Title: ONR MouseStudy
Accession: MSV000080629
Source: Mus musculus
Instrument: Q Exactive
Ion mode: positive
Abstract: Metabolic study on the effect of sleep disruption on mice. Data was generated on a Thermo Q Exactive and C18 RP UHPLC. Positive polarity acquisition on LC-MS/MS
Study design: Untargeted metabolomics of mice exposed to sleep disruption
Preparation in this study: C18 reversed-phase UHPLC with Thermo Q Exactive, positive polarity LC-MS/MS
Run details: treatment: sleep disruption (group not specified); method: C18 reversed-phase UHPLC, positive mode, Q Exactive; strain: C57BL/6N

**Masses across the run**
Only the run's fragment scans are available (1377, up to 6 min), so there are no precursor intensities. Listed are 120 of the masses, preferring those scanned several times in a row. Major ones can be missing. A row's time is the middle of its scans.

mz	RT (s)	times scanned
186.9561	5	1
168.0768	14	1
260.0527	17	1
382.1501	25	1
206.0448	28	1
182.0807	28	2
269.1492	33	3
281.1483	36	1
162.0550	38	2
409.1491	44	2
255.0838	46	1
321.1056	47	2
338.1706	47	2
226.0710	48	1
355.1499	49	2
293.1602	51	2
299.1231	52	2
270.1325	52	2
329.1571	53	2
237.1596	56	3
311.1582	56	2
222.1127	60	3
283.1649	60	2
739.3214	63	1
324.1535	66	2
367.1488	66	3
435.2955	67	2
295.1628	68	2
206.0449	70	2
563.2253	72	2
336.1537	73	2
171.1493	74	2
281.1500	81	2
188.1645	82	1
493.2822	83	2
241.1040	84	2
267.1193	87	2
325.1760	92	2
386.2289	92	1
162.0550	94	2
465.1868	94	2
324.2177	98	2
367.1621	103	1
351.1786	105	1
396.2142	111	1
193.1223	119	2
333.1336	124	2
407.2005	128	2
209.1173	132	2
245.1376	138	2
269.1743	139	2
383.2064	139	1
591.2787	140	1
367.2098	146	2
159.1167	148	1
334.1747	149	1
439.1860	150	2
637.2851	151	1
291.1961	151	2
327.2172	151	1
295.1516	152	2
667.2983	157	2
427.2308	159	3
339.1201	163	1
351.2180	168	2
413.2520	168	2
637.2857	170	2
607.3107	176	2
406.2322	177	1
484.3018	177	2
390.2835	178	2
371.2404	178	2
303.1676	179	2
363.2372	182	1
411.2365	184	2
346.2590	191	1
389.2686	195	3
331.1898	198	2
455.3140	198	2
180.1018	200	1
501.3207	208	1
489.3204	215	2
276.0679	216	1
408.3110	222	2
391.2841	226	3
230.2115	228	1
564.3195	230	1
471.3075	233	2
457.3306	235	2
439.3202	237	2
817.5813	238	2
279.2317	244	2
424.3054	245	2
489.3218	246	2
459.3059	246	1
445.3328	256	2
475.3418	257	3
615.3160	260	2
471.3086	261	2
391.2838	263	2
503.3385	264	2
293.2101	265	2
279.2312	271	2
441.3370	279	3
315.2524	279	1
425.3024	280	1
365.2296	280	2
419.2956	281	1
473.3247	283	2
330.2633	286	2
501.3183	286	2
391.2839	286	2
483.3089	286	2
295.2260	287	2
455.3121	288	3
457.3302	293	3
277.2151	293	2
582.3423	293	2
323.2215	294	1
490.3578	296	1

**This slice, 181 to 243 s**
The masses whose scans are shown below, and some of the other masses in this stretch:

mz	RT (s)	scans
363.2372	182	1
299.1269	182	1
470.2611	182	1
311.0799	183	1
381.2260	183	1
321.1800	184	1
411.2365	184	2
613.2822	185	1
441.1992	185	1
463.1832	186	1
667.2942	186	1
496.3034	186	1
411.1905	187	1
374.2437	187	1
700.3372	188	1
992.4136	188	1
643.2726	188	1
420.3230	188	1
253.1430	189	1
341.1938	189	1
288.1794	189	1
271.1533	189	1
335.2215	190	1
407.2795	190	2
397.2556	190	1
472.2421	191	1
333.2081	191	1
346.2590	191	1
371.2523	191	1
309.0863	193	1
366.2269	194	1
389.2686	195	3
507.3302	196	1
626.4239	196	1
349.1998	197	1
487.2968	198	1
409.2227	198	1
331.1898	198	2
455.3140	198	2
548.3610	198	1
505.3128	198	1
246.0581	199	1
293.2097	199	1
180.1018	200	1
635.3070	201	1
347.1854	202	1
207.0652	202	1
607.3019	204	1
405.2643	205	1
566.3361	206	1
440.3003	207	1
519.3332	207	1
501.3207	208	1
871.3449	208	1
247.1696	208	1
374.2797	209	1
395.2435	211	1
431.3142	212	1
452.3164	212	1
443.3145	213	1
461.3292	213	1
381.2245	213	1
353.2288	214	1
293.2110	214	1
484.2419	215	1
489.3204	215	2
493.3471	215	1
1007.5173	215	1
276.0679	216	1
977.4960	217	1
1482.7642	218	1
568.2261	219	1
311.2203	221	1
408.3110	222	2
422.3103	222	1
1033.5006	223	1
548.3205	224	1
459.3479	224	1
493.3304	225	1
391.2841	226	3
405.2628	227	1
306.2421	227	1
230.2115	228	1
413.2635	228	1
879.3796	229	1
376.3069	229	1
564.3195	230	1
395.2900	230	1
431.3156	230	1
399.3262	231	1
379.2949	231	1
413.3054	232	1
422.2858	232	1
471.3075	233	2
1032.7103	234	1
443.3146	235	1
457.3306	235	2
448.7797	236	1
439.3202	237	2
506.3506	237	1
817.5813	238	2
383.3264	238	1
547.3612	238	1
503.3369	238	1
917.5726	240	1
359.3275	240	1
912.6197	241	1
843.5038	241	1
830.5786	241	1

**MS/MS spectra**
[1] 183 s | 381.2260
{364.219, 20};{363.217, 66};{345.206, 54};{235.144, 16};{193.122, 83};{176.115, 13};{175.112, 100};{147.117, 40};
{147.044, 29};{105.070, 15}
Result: Likely formula C21H32O6 ([M+H]+, ion C21H33O6+). Estimated probability 0.73.
Peak assignments:
  363.217 C21H31O5+
  345.206 C21H29O4+
  193.122 C12H17O2+
  175.112 C12H15O+
  147.117 C11H15+
  147.044 C9H7O2+
  105.070 C8H9+

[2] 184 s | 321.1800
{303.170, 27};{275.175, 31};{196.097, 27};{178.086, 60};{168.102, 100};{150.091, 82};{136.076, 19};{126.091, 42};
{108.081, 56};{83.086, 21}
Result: Likely formula C17H24N2O4 ([M+H]+, ion C17H25N2O4+). Estimated probability 0.92.
Peak assignments:
  303.170 C17H23N2O3+
  275.175 C16H23N2O2+
  196.097 C10H14NO3+
  178.086 C10H12NO2+
  168.102 C9H14NO2+
  150.091 C9H12NO+
  136.076 C8H10NO+
  126.091 C7H12NO+
  108.081 C7H10N+
  83.086 C6H11+

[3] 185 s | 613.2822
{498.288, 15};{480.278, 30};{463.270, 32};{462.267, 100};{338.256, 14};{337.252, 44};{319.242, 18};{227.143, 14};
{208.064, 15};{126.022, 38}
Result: [M+NH4]+ of C26H45NO10S2; a weak lead is 3-Sulfocholyltaurine, CC(CCC(=O)NCCS(=O)(=O)O)C1CCC2C3C(O)CC4CC(OS(=O)(=O)O)CCC4(C)C3CC(O)C12C or something close to it. Estimated probability 0.52. Class: Steroids and steroid derivatives.
Peak assignments:
  480.278 C22H42NO10+
  462.267 C22H40NO9+
  227.143 C16H19O+
  208.064 C7H14NO4S+
  126.022 C2H8NO3S+
Possible structures for C26H45NO10S2 [M+NH4]+ (probability):
  28% 3-Sulfocholyltaurine, CC(CCC(=O)NCCS(=O)(=O)O)C1CCC2C3C(O)CC4CC(OS(=O)(=O)O)CCC4(C)C3CC(O)C12C
  14% CC(CCC(=O)NCCS(=O)(=O)O)C1CCC2C3C(OS(=O)(=O)O)CC4CC(O)CCC4(C)C3CC(O)C12C
  3% CC(CCC(=O)NCCS(=O)(=O)O)C1CCC2C3C(O)CC4CC(O)CCC4(C)C3CC(OS(=O)(=O)O)C12C (in silico)
  55% something else

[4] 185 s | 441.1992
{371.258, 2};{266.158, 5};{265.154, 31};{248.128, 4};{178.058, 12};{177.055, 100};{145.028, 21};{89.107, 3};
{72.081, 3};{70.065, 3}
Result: Formula C24H28N2O6, ion [M+H]+. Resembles Diferuloyl putrescine (COc1cc(C=CC(=O)NCCCCNC(=O)C=Cc2ccc(O)c(OC)c2)ccc1O) but not peak for peak; possibly an isomer.
Peak assignments:
  265.154 C14H21N2O3+
  248.128 C14H18NO3+
  177.055 C10H9O3+
  145.028 C9H5O2+

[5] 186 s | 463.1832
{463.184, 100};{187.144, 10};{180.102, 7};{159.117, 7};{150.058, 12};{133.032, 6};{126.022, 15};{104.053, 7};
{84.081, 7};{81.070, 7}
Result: Comes out with scan 4, and the two masses fit one molecule, C24H28N2O6, as [M+H]+ there and [M+Na]+ here. [M+Na]+ of C24H28N2O6; best candidate, uncertain: Diferuloyl putrescine, COc1cc(C=CC(=O)NCCCCNC(=O)C=Cc2ccc(O)c(OC)c2)ccc1O. A better scan would help confirm this. Estimated probability 0.58.
Peak assignments:
  463.184 precursor
  180.102 C10H14NO2+
  159.117 C12H15+
  84.081 C5H10N+
  81.070 C6H9+
Possible structures for C24H28N2O6 [M+Na]+ (probability):
  58% Diferuloyl putrescine, COc1cc(C=CC(=O)NCCCCNC(=O)C=Cc2ccc(O)c(OC)c2)ccc1O
  4% COc1ccc(C=CC(=O)NCCCCNC(=O)C=Cc2ccc(OC)c(O)c2)cc1O
  38% something else

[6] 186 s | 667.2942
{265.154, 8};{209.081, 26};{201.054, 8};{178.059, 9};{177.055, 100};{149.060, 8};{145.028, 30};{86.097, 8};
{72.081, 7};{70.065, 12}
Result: By mass alone: 86.097 C5H12N+, 72.081 C4H10N+, 70.065 C4H8N+. Formula: undetermined. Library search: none.

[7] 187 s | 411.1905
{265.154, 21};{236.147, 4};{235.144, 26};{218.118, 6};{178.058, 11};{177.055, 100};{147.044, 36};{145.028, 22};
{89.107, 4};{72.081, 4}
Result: Likely COc1cc(C=CC(=O)NCCCCNC(=O)C=Cc2ccc(O)cc2)ccc1O (C23H26N2O5, [M+H]+). Estimated probability 0.72. Class: Cinnamic acids and derivatives.
Peak assignments:
  265.154 C14H21N2O3+
  235.144 C13H19N2O2+
  218.118 C13H16NO2+
  177.055 C10H9O3+ feruloyl acylium
  147.044 C9H7O2+ coumaroyl acylium
  145.028 C9H5O2+
Possible structures for C23H26N2O5 [M+H]+ (probability):
  72% COc1cc(C=CC(=O)NCCCCNC(=O)C=Cc2ccc(O)cc2)ccc1O
  4% Coumaroyl feruloylputrescine, COc1cc(C=CC(=O)N(CCCCN)C(=O)C=Cc2ccc(O)cc2)ccc1O
  24% something else

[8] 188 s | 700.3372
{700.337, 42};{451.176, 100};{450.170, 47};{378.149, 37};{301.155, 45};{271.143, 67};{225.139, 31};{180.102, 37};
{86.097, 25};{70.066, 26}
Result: By mass alone: 86.097 C5H12N+, 70.066 C4H8N+. Formula: undetermined. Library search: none.

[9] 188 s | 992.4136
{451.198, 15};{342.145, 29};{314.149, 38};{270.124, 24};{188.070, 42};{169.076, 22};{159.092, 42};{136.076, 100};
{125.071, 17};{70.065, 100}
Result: [M+H]+ of C50H57N9O13: Legumenin, CC(C)C1NC(=O)C2NC(=O)C(Cc3ccc(O)cc3)NC(=O)C3CCCN3C(=O)C3CC(Oc4ccc(cc4)CC(NC1=O)C(=O)NC(C(C)O)C(=O)NC(C(=O)O)Cc1cn2c2ccccc12)C(=O)N3, or an isomer much like it. Estimated probability 0.93.
Peak assignments:
  270.124 C15H16N3O2+
  188.070 C11H10NO2+
  169.076 C11H9N2+
  159.092 C10H11N2+
  136.076 C8H10NO+
  125.071 C6H9N2O+
  70.065 C4H8N+
Possible structures for C50H57N9O13 [M+H]+ (probability):
  40% Legumenin, CC(C)C1NC(=O)C2NC(=O)C(Cc3ccc(O)cc3)NC(=O)C3CCCN3C(=O)C3CC(Oc4ccc(cc4)CC(NC1=O)C(=O)NC(C(C)O)C(=O)NC(C(=O)O)Cc1cn2c2ccccc12)C(=O)N3
  60% something else

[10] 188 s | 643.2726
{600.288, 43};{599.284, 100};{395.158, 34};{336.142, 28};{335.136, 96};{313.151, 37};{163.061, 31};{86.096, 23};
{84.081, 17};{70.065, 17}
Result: Likely formula C33H40N4O8 ([M+Na]+, ion C33H40N4NaO8+). Estimated probability 0.76.
Peak assignments:
  599.284 C32H40N4NaO6+
  86.096 C5H12N+
  84.081 C5H10N+
  70.065 C4H8N+

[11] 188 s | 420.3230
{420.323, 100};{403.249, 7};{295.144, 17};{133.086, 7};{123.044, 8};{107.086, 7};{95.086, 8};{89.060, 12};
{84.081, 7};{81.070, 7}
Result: By mass alone: 107.086 C8H11+, 95.086 C7H11+, 89.060 C4H9O2+, 84.081 C5H10N+, 81.070 C6H9+. Formula: undetermined. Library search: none.

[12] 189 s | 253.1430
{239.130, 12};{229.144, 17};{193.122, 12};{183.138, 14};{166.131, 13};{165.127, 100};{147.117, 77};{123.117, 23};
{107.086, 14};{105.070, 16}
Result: Ion formula C14H21O4+; adduct and structure open. Estimated probability 0.99.
Peak assignments:
  193.122 C12H17O2+
  183.138 C11H19O2+
  165.127 C11H17O+
  147.117 C11H15+
  123.117 C9H15+
  107.086 C8H11+
  105.070 C8H9+

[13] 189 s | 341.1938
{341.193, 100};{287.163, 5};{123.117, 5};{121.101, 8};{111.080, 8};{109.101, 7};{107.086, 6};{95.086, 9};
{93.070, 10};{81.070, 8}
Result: Losses from the precursor: 3 H2O to 287.163. By mass alone: 123.117 C9H15+, 109.101 C8H13+, 107.086 C8H11+, 95.086 C7H11+, 93.070 C7H9+, 81.070 C6H9+. Formula: undetermined. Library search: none.

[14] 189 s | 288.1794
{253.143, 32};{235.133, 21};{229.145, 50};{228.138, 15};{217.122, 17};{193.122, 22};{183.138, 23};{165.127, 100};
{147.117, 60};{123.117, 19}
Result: Likely formula C14H22O5 ([M+NH4]+, ion C14H26NO5+). Estimated probability 0.99.
Peak assignments:
  253.143 C14H21O4+
  235.133 C14H19O3+
  217.122 C14H17O2+
  193.122 C12H17O2+
  183.138 C11H19O2+
  165.127 C11H17O+
  147.117 C11H15+
  123.117 C9H15+

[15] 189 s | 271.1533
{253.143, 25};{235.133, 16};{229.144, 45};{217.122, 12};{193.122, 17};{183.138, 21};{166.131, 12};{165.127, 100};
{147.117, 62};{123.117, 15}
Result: Appears at about the same time as scan 14, and together they fit one molecule, C14H22O5, as [M+NH4]+ there and [M+H]+ here. That would make the ion C14H23O5+.
Peak assignments:
  253.143 C14H21O4+
  235.133 C14H19O3+
  229.144 C12H21O4+
  217.122 C14H17O2+
  193.122 C12H17O2+
  183.138 C11H19O2+
  165.127 C11H17O+
  147.117 C11H15+
  123.117 C9H15+

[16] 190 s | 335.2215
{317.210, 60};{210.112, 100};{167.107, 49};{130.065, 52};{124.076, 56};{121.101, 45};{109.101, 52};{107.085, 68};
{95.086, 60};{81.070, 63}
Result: Ion formula C20H31O4+; adduct and structure open. Estimated probability 1.00.
Peak assignments:
  317.210 C20H29O3+
  167.107 C10H15O2+
  109.101 C8H13+
  107.085 C8H11+
  95.086 C7H11+
  81.070 C6H9+

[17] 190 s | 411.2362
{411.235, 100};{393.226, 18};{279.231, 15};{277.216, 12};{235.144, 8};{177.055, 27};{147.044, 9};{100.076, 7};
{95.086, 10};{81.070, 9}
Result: Losses from the precursor: H2O to 393.226. By mass alone: 95.086 C7H11+, 81.070 C6H9+. Candidate ion formulas, none certain: C23H31N4O3+ 0.10. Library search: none.

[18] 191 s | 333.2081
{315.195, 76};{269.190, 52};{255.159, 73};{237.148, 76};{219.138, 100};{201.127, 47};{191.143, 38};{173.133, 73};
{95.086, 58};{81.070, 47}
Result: Ion formula C20H29O4+; adduct and structure open. Estimated probability 1.00.
Peak assignments:
  315.195 C20H27O3+
  269.190 C19H25O+
  255.159 C14H23O4+
  237.148 C14H21O3+
  219.138 C14H19O2+
  201.127 C14H17O+
  191.143 C13H19O+
  173.133 C13H17+
  95.086 C7H11+
  81.070 C6H9+

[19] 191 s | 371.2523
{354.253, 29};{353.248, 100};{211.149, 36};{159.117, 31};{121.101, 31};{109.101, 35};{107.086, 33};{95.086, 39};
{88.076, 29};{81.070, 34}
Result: By mass alone: 159.117 C12H15+, 109.101 C8H13+, 107.086 C8H11+, 95.086 C7H11+, 88.076 C4H10NO+, 81.070 C6H9+. Formula: undetermined. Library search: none.

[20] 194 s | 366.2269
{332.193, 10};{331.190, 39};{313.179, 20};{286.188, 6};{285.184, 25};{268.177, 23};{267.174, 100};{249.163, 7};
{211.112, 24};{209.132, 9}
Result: Likely formula C20H28O5 ([M+NH4]+, ion C20H32NO5+). Estimated probability 0.95. Class: Prenol lipids.
Peak assignments:
  331.190 C20H27O4+
  313.179 C20H25O3+
  285.184 C19H25O2+
  267.174 C19H23O+
  249.163 C19H21+

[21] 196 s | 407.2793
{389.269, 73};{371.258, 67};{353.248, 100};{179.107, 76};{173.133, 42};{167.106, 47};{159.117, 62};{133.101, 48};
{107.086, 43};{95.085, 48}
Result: Likely formula C24H38O5 ([M+H]+, ion C24H39O5+). Estimated probability 0.98. Class: Steroids and steroid derivatives.
Peak assignments:
  389.269 C24H37O4+
  371.258 C24H35O3+
  353.248 C24H33O2+
  179.107 C11H15O2+
  173.133 C13H17+
  167.106 C10H15O2+
  159.117 C12H15+
  107.086 C8H11+
  95.085 C7H11+

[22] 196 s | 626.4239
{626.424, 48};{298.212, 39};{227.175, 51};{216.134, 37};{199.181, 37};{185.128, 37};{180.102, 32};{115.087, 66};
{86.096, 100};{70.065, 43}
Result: Likely formula C30H55N7O7 ([M+H]+, ion C30H56N7O7+). Estimated probability 0.98. Class: Carboxylic acids and derivatives.
Peak assignments:
  626.424 precursor
  298.212 C15H28N3O3+
  227.175 C12H23N2O2+
  216.134 C9H18N3O3+
  199.181 C11H23N2O+
  185.128 C9H17N2O2+
  180.102 C10H14NO2+
  115.087 C5H11N2O+
  86.096 C5H12N+
  70.065 C4H8N+

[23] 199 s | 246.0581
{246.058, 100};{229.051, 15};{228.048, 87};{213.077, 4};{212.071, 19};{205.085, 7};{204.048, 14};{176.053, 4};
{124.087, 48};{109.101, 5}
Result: Likely formula C13H11NO2S ([M+H]+, ion C13H12NO2S+). Estimated probability 0.96.
Peak assignments:
  246.058 precursor
  228.048 C13H10NOS+
  212.071 C13H10NO2+
  204.048 C11H10NOS+
  176.053 C10H10NS+

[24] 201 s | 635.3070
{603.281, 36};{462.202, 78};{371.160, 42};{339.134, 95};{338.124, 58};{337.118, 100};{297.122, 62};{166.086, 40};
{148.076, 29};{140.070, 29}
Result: Likely formula C34H42N4O8 ([M+H]+, ion C34H43N4O8+). Estimated probability 0.91. Class: Tetrapyrroles and derivatives.
Peak assignments:
  603.281 C33H39N4O7+
  462.202 C26H28N3O5+
  371.160 C20H23N2O5+
  339.134 C19H19N2O4+
  338.124 C16H20NO7+
  337.118 C19H17N2O4+
  297.122 C17H17N2O3+
  166.086 C9H12NO2+
  148.076 C9H10NO+
  140.070 C7H10NO2+
Possible structures for C34H42N4O8 [M+H]+ (probability):
  12% CCC1=C(C)C(Cc2[nH]c(C3c4[nH]c(CC5NC(=O)C(C)=C5CCO)c(C)c4C(=O)C3C(=O)OC)c(CCC(=O)O)c2C)NC1=O (in silico)
  88% something else

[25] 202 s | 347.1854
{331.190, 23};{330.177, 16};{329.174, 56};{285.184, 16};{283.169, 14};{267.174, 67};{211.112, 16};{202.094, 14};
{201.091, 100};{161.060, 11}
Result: Ion formula C20H27O5+; adduct and structure open. Estimated probability 1.00.
Peak assignments:
  329.174 C20H25O4+
  285.184 C19H25O2+
  283.169 C19H23O2+
  267.174 C19H23O+
  211.112 C15H15O+
  201.091 C13H13O2+
  161.060 C10H9O2+

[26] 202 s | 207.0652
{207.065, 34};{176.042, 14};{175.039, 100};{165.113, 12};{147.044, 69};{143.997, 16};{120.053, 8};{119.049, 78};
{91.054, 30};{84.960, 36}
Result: Ion formula C11H11O4+; adduct and structure open. Estimated probability 1.00. Class: Cinnamic acids and derivatives.
Peak assignments:
  207.065 precursor
  175.039 C10H7O3+
  147.044 C9H7O2+
  119.049 C8H7O+
  91.054 C7H7+

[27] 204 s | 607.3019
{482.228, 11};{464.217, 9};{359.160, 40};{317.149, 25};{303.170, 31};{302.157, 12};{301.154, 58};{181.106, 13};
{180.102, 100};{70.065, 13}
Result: By mass alone: 70.065 C4H8N+. Formula: undetermined. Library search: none.

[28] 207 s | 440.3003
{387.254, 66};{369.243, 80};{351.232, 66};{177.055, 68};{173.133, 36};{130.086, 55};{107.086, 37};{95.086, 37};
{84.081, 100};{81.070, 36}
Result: Ion formula probably C24H42NO6+. A better scan would help confirm this. Estimated probability 0.88.
Peak assignments:
  387.254 C24H35O4+
  369.243 C24H33O3+
  351.232 C24H31O2+
  177.055 C10H9O3+
  173.133 C13H17+
  107.086 C8H11+
  95.086 C7H11+
  81.070 C6H9+

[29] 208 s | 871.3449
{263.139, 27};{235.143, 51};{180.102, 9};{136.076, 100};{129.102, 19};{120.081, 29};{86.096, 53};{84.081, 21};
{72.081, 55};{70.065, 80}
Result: By mass alone: 120.081 C8H10N+, 86.096 C5H12N+, 84.081 C5H10N+, 72.081 C4H10N+, 70.065 C4H8N+. Formula: undetermined. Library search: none.

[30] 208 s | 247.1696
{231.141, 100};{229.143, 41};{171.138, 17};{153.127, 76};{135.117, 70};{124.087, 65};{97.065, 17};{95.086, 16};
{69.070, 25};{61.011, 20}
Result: Ion formula C16H23O2+; adduct and structure open. Estimated probability 0.98.
Peak assignments:
  171.138 C10H19O2+
  153.127 C10H17O+
  135.117 C10H15+
  97.065 C6H9O+
  95.086 C7H11+
  69.070 C5H9+

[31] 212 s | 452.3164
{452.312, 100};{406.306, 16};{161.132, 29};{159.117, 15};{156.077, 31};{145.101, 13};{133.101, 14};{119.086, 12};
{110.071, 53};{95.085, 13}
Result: By mass alone: 161.132 C12H17+, 159.117 C12H15+, 145.101 C11H13+, 119.086 C9H11+, 95.085 C7H11+. Formula: undetermined. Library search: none.

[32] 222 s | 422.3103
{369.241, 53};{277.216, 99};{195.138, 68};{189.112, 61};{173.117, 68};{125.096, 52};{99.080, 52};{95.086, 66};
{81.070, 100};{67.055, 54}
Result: Probably MG 18:1;O3, C21H40O7, as [M+NH4]+. Estimated probability 0.82.
Peak assignments:
  277.216 C18H29O2+
  195.138 C12H19O2+
  189.112 C9H17O4+
  173.117 C9H17O3+
  125.096 C8H13O+
  99.080 C6H11O+
  95.086 C7H11+
  81.070 C6H9+
  67.055 C5H7+

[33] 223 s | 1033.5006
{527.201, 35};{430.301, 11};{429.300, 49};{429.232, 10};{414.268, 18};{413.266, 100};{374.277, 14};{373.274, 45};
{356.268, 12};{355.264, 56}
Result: Formula: undetermined. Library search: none.

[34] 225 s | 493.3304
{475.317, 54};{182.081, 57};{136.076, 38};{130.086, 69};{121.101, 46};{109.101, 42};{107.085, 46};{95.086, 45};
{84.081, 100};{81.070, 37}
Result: By mass alone: 109.101 C8H13+, 107.085 C8H11+, 95.086 C7H11+, 84.081 C5H10N+, 81.070 C6H9+. Candidate ion formulas, none certain: C24H49N2O6S+ 0.42. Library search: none.

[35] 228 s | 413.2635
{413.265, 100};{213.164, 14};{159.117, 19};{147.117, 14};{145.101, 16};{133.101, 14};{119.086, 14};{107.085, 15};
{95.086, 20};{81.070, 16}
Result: By mass alone: 159.117 C12H15+, 147.117 C11H15+, 145.101 C11H13+, 119.086 C9H11+, 107.085 C8H11+, 95.086 C7H11+, 81.070 C6H9+. Candidate ion formulas, none certain: C21H37N2O6+ 0.25. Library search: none.

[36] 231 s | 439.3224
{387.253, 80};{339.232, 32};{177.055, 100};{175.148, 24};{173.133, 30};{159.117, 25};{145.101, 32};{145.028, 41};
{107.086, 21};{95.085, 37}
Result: Ion formula probably C29H43O3+. Another ion of the same compound would help confirm this. Estimated probability 0.79.
Peak assignments:
  339.232 C23H31O2+
  177.055 C10H9O3+
  175.148 C13H19+
  173.133 C13H17+
  159.117 C12H15+
  145.101 C11H13+
  145.028 C9H5O2+
  107.086 C8H11+
  95.085 C7H11+

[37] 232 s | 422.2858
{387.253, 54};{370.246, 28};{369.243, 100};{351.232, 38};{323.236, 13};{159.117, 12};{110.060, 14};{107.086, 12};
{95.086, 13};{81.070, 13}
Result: Likely formula C24H36O5 ([M+NH4]+, ion C24H40NO5+). Estimated probability 0.84.
Peak assignments:
  387.253 C24H35O4+
  369.243 C24H33O3+
  351.232 C24H31O2+
  323.236 C23H31O+
  159.117 C12H15+
  107.086 C8H11+
  95.086 C7H11+
  81.070 C6H9+
Possible structures for C24H36O5 [M+NH4]+ (probability):
  12% 7beta-hydroxy-3,12-dioxo-5beta-cholan-24-oate, CC(CCC(=O)O)C1CCC2C3C(O)CC4CC(=O)CCC4(C)C3CC(=O)C12C
  4% 3alpha-Hydroxy-1,7-dioxo-5beta-cholan-24-oic Acid, CC(CCC(=O)O)C1CCC2C3C(=O)CC4CC(O)CC(=O)C4(C)C3CCC12C
  84% something else

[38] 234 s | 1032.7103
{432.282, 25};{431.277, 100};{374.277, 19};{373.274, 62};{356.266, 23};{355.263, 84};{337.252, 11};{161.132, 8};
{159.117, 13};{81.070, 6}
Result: By mass alone: 161.132 C12H17+, 159.117 C12H15+, 81.070 C6H9+. Formula: undetermined. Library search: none.

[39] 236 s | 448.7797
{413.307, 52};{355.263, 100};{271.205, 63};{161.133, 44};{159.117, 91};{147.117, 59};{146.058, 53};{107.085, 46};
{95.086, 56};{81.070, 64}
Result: By mass alone: 161.133 C12H17+, 159.117 C12H15+, 147.117 C11H15+, 107.085 C8H11+, 95.086 C7H11+, 81.070 C6H9+. Formula: undetermined. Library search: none.

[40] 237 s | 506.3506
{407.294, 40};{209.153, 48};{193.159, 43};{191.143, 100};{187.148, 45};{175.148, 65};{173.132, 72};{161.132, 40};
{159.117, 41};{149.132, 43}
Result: By mass alone: 173.132 C13H17+, 161.132 C12H17+, 159.117 C12H15+, 149.132 C11H17+. Formula: undetermined. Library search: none.

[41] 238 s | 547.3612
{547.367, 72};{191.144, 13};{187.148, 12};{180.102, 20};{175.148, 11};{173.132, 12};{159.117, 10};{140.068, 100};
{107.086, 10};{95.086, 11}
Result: Ion formula probably C32H51O7+.

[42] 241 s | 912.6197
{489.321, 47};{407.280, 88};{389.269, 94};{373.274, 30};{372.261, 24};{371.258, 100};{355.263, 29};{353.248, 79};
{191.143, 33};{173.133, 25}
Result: By mass alone: 173.133 C13H17+. Formula: undetermined. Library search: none.

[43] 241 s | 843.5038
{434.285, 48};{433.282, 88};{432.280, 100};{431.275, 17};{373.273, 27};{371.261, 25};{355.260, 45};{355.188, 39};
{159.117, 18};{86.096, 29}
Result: By mass alone: 159.117 C12H15+, 86.096 C5H12N+. Formula: undetermined. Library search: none.

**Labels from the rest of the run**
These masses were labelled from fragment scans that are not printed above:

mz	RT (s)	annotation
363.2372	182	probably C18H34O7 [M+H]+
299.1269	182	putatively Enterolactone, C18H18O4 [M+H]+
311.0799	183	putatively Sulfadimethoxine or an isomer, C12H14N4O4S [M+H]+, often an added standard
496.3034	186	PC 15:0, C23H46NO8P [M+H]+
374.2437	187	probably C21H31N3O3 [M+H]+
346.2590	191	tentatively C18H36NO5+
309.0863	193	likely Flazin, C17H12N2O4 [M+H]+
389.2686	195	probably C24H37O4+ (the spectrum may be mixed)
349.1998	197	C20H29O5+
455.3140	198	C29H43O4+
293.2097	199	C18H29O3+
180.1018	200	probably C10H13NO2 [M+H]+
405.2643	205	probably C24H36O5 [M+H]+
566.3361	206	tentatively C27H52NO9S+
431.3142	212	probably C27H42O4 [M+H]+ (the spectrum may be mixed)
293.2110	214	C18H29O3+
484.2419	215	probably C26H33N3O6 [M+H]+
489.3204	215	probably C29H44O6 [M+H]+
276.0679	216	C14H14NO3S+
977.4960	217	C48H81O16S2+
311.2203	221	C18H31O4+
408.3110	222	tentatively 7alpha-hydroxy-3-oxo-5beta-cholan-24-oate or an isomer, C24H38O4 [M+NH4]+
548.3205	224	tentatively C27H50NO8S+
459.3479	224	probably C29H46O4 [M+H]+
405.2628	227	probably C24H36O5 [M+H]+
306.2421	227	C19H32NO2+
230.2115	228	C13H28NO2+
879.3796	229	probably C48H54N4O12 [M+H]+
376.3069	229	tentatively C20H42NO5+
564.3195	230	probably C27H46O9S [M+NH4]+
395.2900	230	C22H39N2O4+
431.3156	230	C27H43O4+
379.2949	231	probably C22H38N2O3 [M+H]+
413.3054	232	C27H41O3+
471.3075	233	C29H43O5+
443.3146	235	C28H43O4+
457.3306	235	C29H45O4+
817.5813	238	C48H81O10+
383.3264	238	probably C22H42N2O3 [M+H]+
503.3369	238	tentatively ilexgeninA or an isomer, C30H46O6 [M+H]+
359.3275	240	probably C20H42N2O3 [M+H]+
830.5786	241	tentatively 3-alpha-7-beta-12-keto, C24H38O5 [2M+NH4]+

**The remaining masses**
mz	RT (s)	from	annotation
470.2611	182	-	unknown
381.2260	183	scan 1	probably C21H32O6 [M+H]+
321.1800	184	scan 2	probably C17H24N2O4 [M+H]+
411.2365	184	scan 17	unknown
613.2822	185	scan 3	tentatively 3-Sulfocholyltaurine or an isomer, C26H45NO10S2 [M+NH4]+
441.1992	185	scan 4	tentatively Diferuloyl putrescine or an isomer, C24H28N2O6 [M+H]+
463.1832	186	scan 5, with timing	probably [M+Na]+ of the molecule that gives 441.1992 (tentatively Diferuloyl putrescine or an isomer)
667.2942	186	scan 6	unknown
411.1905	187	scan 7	likely COc1cc(C=CC(=O)NCCCCNC(=O)C=Cc2ccc(O)cc2)ccc1O, C23H26N2O5 [M+H]+
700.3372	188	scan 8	unknown
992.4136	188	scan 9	Legumenin or an isomer, C50H57N9O13 [M+H]+
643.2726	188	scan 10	probably C33H40N4O8 [M+Na]+
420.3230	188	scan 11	unknown
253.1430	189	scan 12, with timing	probably [M+H-H2O]+ of the molecule that gives 288.1794 (C14H22O5)
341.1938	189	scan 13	unknown
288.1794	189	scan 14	probably C14H22O5 [M+NH4]+
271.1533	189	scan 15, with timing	probably [M+H]+ of the molecule that gives 288.1794 (C14H22O5)
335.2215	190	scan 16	C20H31O4+
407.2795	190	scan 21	probably C24H38O5 [M+H]+
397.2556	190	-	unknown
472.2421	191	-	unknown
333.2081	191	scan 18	C20H29O4+
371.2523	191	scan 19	unknown
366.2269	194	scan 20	probably C20H28O5 [M+NH4]+
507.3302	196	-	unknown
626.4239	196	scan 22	probably C30H55N7O7 [M+H]+
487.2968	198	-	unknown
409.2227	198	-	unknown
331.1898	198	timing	probably [M+H-H2O]+ of the molecule that gives 366.2269 (C20H28O5)
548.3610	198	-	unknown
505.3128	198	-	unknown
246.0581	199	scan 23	probably C13H11NO2S [M+H]+
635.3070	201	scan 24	probably C34H42N4O8 [M+H]+
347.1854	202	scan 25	C20H27O5+
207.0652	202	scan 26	C11H11O4+
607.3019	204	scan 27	unknown
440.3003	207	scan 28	tentatively C24H42NO6+
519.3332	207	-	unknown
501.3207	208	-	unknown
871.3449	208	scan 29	unknown
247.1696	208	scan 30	C16H23O2+
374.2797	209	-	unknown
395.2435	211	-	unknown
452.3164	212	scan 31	unknown
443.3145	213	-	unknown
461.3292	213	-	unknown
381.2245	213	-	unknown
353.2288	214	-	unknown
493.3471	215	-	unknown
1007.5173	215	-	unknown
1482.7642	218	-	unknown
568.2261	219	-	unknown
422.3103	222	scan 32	likely MG 18:1;O3, C21H40O7 [M+NH4]+
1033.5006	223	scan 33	unknown
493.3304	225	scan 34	unknown
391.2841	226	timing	probably [M+H]+ of the molecule that gives 408.3110 (tentatively 7alpha-hydroxy-3-oxo-5beta-cholan-24-oate or an isomer)
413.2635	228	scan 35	unknown
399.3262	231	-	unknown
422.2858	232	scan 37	probably C24H36O5 [M+NH4]+
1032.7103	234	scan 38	unknown
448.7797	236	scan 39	unknown
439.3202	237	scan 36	tentatively C29H43O3+
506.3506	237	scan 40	unknown
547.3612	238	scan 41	tentatively C32H51O7+
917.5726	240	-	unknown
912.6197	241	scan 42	unknown
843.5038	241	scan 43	unknown

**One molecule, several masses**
- At 185 s, 2 masses probably come from one molecule, tentatively Diferuloyl putrescine or an isomer (C24H28N2O6): 441.1992 [M+H]+ and 463.1832 [M+Na]+.
- At 189 s, 3 masses probably come from one molecule, C14H22O5: 288.1794 [M+NH4]+, 271.1533 [M+H]+ and 253.1430 [M+H-H2O]+.
- At 194 s, 2 masses probably come from one molecule, C20H28O5: 366.2269 [M+NH4]+ and 331.1898 [M+H-H2O]+.
- At 222 s, 2 masses probably come from one molecule, tentatively 7alpha-hydroxy-3-oxo-5beta-cholan-24-oate or an isomer (C24H38O4): 408.3110 [M+NH4]+ and 391.2841 [M+H]+.